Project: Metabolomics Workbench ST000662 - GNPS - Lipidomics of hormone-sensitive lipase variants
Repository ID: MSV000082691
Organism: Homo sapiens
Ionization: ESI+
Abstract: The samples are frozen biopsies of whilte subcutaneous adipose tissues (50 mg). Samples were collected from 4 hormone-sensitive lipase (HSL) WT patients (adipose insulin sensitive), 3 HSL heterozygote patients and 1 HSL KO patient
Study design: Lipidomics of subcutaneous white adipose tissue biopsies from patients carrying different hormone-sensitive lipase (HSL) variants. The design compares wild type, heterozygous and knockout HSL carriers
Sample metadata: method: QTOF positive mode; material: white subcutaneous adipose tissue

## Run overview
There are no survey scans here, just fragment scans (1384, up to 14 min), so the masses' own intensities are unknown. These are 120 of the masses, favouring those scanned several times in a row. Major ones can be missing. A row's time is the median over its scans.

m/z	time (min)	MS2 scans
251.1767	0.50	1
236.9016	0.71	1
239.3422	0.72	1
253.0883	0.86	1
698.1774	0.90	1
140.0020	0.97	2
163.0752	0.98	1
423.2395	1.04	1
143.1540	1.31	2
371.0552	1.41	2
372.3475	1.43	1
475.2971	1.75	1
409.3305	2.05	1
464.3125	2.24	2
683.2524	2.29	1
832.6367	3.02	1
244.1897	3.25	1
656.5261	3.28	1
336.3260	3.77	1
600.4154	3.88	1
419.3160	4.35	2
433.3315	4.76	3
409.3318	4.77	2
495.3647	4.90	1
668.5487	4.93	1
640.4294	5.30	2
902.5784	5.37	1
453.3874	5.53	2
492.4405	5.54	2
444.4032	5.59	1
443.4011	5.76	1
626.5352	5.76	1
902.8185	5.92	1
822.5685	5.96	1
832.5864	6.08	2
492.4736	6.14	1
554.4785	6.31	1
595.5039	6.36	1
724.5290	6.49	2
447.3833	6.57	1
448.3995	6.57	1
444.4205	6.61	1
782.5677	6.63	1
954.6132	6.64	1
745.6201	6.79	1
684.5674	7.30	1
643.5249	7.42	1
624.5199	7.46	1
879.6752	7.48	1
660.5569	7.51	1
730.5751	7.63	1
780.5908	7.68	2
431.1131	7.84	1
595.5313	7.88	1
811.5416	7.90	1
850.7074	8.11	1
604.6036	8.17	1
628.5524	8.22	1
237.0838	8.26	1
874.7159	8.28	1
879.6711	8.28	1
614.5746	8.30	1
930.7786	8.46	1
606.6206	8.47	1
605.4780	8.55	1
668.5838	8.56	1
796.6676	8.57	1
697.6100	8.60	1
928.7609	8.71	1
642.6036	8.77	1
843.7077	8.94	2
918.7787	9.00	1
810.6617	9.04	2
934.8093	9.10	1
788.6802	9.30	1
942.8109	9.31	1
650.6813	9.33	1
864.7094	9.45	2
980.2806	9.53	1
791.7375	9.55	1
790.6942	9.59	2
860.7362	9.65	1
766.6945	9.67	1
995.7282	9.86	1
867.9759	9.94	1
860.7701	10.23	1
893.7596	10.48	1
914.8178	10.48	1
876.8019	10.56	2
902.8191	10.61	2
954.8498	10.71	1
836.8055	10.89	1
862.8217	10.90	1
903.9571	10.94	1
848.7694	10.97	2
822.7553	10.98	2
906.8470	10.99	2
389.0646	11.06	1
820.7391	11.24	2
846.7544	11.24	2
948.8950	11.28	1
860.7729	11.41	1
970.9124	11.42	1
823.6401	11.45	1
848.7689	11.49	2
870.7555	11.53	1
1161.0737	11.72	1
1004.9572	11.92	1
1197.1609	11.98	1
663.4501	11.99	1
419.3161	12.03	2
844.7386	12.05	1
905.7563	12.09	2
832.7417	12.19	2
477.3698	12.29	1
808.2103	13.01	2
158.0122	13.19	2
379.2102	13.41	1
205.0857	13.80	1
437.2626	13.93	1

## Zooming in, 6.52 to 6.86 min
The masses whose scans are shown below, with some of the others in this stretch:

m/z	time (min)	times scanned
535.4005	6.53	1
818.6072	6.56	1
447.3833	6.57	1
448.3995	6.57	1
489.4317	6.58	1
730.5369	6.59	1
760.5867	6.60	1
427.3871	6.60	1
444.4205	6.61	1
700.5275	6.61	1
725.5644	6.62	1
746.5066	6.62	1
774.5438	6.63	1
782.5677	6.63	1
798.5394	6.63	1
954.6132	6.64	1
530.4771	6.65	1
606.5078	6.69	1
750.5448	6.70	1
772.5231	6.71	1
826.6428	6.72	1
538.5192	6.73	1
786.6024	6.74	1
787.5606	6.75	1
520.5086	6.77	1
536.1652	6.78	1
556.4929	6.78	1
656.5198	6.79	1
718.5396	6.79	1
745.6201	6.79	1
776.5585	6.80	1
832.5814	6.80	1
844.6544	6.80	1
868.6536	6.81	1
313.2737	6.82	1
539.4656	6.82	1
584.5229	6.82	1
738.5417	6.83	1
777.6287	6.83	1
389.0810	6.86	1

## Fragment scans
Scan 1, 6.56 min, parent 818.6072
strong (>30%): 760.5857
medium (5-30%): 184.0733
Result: Ion formula probably C48H85NO7P+. A better scan would help confirm this. Some main peaks are unassigned, so the spectrum may be mixed.

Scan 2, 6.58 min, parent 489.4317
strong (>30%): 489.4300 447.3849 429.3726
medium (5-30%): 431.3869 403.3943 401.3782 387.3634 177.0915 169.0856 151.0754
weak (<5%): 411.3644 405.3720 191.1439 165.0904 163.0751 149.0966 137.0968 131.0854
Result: Precursor loses C3H6 to 447.3849. Ranked ion formulas (unconfirmed): C32H57O3+, score 0.85. Top candidate: [M+H]+ of C32H56O3. If C32H57O3+: peaks explained: 447.3849 C29H51O3+, 429.3726 C29H49O2+. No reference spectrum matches.

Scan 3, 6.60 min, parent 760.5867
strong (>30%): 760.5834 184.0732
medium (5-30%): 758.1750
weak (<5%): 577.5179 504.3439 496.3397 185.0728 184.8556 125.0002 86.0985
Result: phosphatidylcholine; PC 34:1; C42H82NO8P; [M+H]+.

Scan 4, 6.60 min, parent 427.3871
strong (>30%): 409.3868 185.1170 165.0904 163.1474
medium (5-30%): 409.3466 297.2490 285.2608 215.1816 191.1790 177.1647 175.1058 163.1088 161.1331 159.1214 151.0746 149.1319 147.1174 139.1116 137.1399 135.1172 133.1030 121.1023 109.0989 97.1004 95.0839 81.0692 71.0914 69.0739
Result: By mass alone: 161.1331 C12H17+, 147.1174 C11H15+, 135.1172 C10H15+, 121.1023 C9H13+, 97.1004 C7H13+. No confident formula. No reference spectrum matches.

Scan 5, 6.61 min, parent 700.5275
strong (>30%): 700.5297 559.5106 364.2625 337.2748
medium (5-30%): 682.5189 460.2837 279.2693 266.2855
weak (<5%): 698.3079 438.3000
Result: Precursor loses C2H8NO4P to 559.5106. Assigned ions: 559.5106 C37H67O3+, 460.2837 C23H43NO6P+, 337.2748 C21H37O3+, 266.2855 C18H36N+. Tentatively the lipid PE O-34:3 (C39H74NO7P, [M+H]+). Estimated probability 0.58.

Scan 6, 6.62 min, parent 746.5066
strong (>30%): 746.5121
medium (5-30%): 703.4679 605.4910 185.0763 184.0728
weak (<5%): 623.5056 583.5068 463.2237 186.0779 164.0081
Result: Precursor loses C2H8NO4P to 605.4910. Ion formula probably C41H74NNaO7P+. A better scan would help confirm this. Estimated probability 0.70.

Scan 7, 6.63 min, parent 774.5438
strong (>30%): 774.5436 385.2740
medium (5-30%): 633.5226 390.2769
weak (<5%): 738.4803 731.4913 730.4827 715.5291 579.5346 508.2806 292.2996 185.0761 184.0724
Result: Fragment formulas: 579.5346 C37H71O4+, 508.2806 C27H43NO6P+, 184.0724 C5H15NO4P+. The ion is C45H77NO7P+. Estimated probability 1.00. Class: Glycerophospholipids.

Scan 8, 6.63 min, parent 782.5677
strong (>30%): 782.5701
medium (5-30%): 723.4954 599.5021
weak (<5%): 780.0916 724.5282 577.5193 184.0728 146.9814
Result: Appears at about the same time as scan 3, and the two masses fit one molecule, C42H82NO8P, as [M+H]+ there and [M+Na]+ here. Peaks explained: 723.4954 C39H73NaO8P+, 146.9814 C2H5NaO4P+. [M+Na]+ of PC 34:1, C42H82NO8P. Estimated probability 0.94.

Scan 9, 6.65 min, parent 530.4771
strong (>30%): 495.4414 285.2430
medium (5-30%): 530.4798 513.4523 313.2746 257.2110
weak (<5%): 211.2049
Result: Peaks explained: 495.4414 C31H59O4+, 313.2746 C19H37O3+, 285.2430 C17H33O3+. Fragments are those of a diacylglycerol. Mass fits DG 14:0_14:0, C31H60O5, as [M+NH4]+.

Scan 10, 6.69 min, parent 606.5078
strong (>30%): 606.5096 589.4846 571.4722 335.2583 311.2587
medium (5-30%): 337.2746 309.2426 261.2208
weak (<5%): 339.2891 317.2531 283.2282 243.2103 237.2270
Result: [M+NH4]+ of DG 16:1_18:3, C37H64O5 (rule-based lipid annotation).

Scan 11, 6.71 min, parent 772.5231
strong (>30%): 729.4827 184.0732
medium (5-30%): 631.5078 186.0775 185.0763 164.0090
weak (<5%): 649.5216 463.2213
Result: Precursor loses C2H8NO4P to 631.5078. Assigned product ions: 729.4827 C41H71NaO7P+, 164.0090 C2H8NNaO4P+. Ion formula probably C43H76NNaO7P+. Estimated probability 0.79.

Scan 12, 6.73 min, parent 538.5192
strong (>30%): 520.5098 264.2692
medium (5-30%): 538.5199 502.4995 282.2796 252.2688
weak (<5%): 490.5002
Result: ceramide; Cer 18:1;O2/16:0; C34H67NO3; [M+H]+.

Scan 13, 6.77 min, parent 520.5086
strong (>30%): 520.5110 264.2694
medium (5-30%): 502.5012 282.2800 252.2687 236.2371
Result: Comes out with scan 12, and the two masses fit one molecule, C34H67NO3, as [M+H]+ there and [M+H-H2O]+ here. That would make the ion C34H66NO2+.

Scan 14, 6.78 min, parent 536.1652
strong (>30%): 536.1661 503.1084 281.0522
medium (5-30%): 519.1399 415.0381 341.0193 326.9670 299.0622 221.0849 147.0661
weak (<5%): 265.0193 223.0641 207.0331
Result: Likely siloxane background ion. Estimated probability 0.95.

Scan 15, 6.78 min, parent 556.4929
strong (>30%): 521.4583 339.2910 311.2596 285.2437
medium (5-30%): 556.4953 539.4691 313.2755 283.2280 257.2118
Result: Peaks explained: 521.4583 C33H61O4+, 311.2596 C19H35O3+. [M+NH4]+ of DG 30:1, C33H62O5 (rule-based lipid annotation).

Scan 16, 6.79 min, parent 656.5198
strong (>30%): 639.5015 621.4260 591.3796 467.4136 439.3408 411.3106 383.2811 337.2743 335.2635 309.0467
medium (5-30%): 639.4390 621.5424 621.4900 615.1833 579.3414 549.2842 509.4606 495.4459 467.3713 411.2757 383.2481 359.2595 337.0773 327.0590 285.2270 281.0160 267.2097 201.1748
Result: Ion formula probably C41H70NO5+. A better scan would help confirm this. Estimated probability 0.69.

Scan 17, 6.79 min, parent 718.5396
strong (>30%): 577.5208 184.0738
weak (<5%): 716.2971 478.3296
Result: The ion is C39H77NO8P+. Estimated probability 0.99.

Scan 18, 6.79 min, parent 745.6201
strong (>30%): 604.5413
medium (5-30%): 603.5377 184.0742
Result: Likely formula C42H85N2O6P ([M+H]+, ion C42H86N2O6P+). Estimated probability 0.95. Class: Sphingolipids.

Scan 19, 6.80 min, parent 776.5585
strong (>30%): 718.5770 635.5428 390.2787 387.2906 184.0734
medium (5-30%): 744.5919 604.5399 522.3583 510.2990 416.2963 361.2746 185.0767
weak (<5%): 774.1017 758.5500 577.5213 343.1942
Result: Fragment formulas: 387.2906 C25H39O3+, 361.2746 C23H37O3+, 184.0734 C5H15NO4P+. The ion is C45H79NO7P+. Estimated probability 0.99. Class: Glycerophospholipids.

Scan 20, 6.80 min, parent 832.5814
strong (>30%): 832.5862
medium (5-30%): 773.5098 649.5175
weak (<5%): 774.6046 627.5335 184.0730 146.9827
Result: Precursor loses C3H9N to 773.5098. Likely formula C46H84NO8P ([M+Na]+, ion C46H84NNaO8P+). Estimated probability 0.80. Class: Glycerophospholipids.

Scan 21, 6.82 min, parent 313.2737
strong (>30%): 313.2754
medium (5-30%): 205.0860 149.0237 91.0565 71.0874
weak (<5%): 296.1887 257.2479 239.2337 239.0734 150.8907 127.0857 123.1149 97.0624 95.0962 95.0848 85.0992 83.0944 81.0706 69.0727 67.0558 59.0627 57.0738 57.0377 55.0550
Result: Ion formula probably C19H37O3+. The call may need more than this one scan.

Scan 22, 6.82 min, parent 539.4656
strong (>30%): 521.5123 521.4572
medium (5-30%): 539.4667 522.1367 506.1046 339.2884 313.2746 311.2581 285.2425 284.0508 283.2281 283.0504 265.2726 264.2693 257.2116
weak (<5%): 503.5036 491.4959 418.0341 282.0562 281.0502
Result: Comes out with scan 15, and together they fit one molecule, C33H62O5, as [M+NH4]+ there and [M+H]+ here. That would make the ion C33H63O5+.

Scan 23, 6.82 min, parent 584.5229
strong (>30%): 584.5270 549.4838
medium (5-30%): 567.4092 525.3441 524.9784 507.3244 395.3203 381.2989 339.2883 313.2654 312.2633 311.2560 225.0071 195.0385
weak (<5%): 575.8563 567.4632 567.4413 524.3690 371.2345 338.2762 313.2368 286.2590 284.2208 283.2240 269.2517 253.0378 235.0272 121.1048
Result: Precursor loses H2O + NH3 to 549.4838. Ion formula probably C35H70NO5+.

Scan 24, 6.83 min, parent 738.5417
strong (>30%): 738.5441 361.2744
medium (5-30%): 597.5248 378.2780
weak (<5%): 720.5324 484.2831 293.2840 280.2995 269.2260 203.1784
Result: Likely formula C42H76NO7P ([M+H]+, ion C42H77NO7P+). Estimated probability 0.99.

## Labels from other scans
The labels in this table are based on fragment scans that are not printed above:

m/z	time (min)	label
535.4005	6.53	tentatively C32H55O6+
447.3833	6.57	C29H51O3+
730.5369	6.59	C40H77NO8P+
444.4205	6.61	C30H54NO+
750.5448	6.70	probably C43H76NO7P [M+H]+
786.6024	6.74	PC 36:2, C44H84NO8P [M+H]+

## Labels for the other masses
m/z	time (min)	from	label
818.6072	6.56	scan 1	tentatively C48H85NO7P+ (the spectrum may be mixed)
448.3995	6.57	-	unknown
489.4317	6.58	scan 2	unknown
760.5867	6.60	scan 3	PC 34:1, C42H82NO8P [M+H]+
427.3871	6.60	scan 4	unknown
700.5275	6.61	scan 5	tentatively PE O-34:3, C39H74NO7P [M+H]+
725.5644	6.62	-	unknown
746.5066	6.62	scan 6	tentatively C41H74NNaO7P+
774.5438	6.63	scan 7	C45H77NO7P+
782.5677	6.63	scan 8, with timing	probably [M+Na]+ of the molecule that gives 760.5867 (PC 34:1)
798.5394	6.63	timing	probably [M+K]+ of the molecule that gives 760.5867 (PC 34:1)
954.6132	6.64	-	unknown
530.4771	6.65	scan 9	DG 14:0_14:0, C31H60O5 [M+NH4]+
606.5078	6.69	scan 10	DG 16:1_18:3, C37H64O5 [M+NH4]+
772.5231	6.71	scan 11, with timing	probably [M+Na]+ of the molecule that gives 750.5448 (C43H76NO7P)
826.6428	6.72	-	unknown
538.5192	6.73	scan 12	Cer 18:1;O2/16:0, C34H67NO3 [M+H]+
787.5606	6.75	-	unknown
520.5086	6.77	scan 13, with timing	probably [M+H-H2O]+ of the molecule that gives 538.5192 (Cer 18:1;O2/16:0)
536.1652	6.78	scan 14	probably a siloxane background ion
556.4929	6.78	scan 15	DG 30:1, C33H62O5 [M+NH4]+
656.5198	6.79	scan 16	tentatively C41H70NO5+
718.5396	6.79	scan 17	C39H77NO8P+
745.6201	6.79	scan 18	probably C42H85N2O6P [M+H]+
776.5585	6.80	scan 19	C45H79NO7P+
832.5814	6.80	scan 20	probably C46H84NO8P [M+Na]+
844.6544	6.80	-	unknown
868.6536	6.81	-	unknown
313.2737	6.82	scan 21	tentatively C19H37O3+
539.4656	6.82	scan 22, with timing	probably [M+H]+ of the molecule that gives 556.4929 (DG 30:1)
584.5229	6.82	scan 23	tentatively C35H70NO5+
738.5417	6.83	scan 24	probably C42H76NO7P [M+H]+
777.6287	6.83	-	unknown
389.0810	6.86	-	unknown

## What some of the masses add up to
- At 6.60 min, 3 masses probably come from one molecule, PC 34:1 (C42H82NO8P): 760.5867 [M+H]+, 782.5677 [M+Na]+ and 798.5394 [M+K]+.
- At 6.70 min, 2 masses probably come from one molecule, C43H76NO7P: 750.5448 [M+H]+ and 772.5231 [M+Na]+.
- At 6.73 min, 2 masses probably come from one molecule, Cer 18:1;O2/16:0 (C34H67NO3): 538.5192 [M+H]+ and 520.5086 [M+H-H2O]+.
- At 6.78 min, 2 masses probably come from one molecule, DG 30:1 (C33H62O5): 556.4929 [M+NH4]+ and 539.4656 [M+H]+.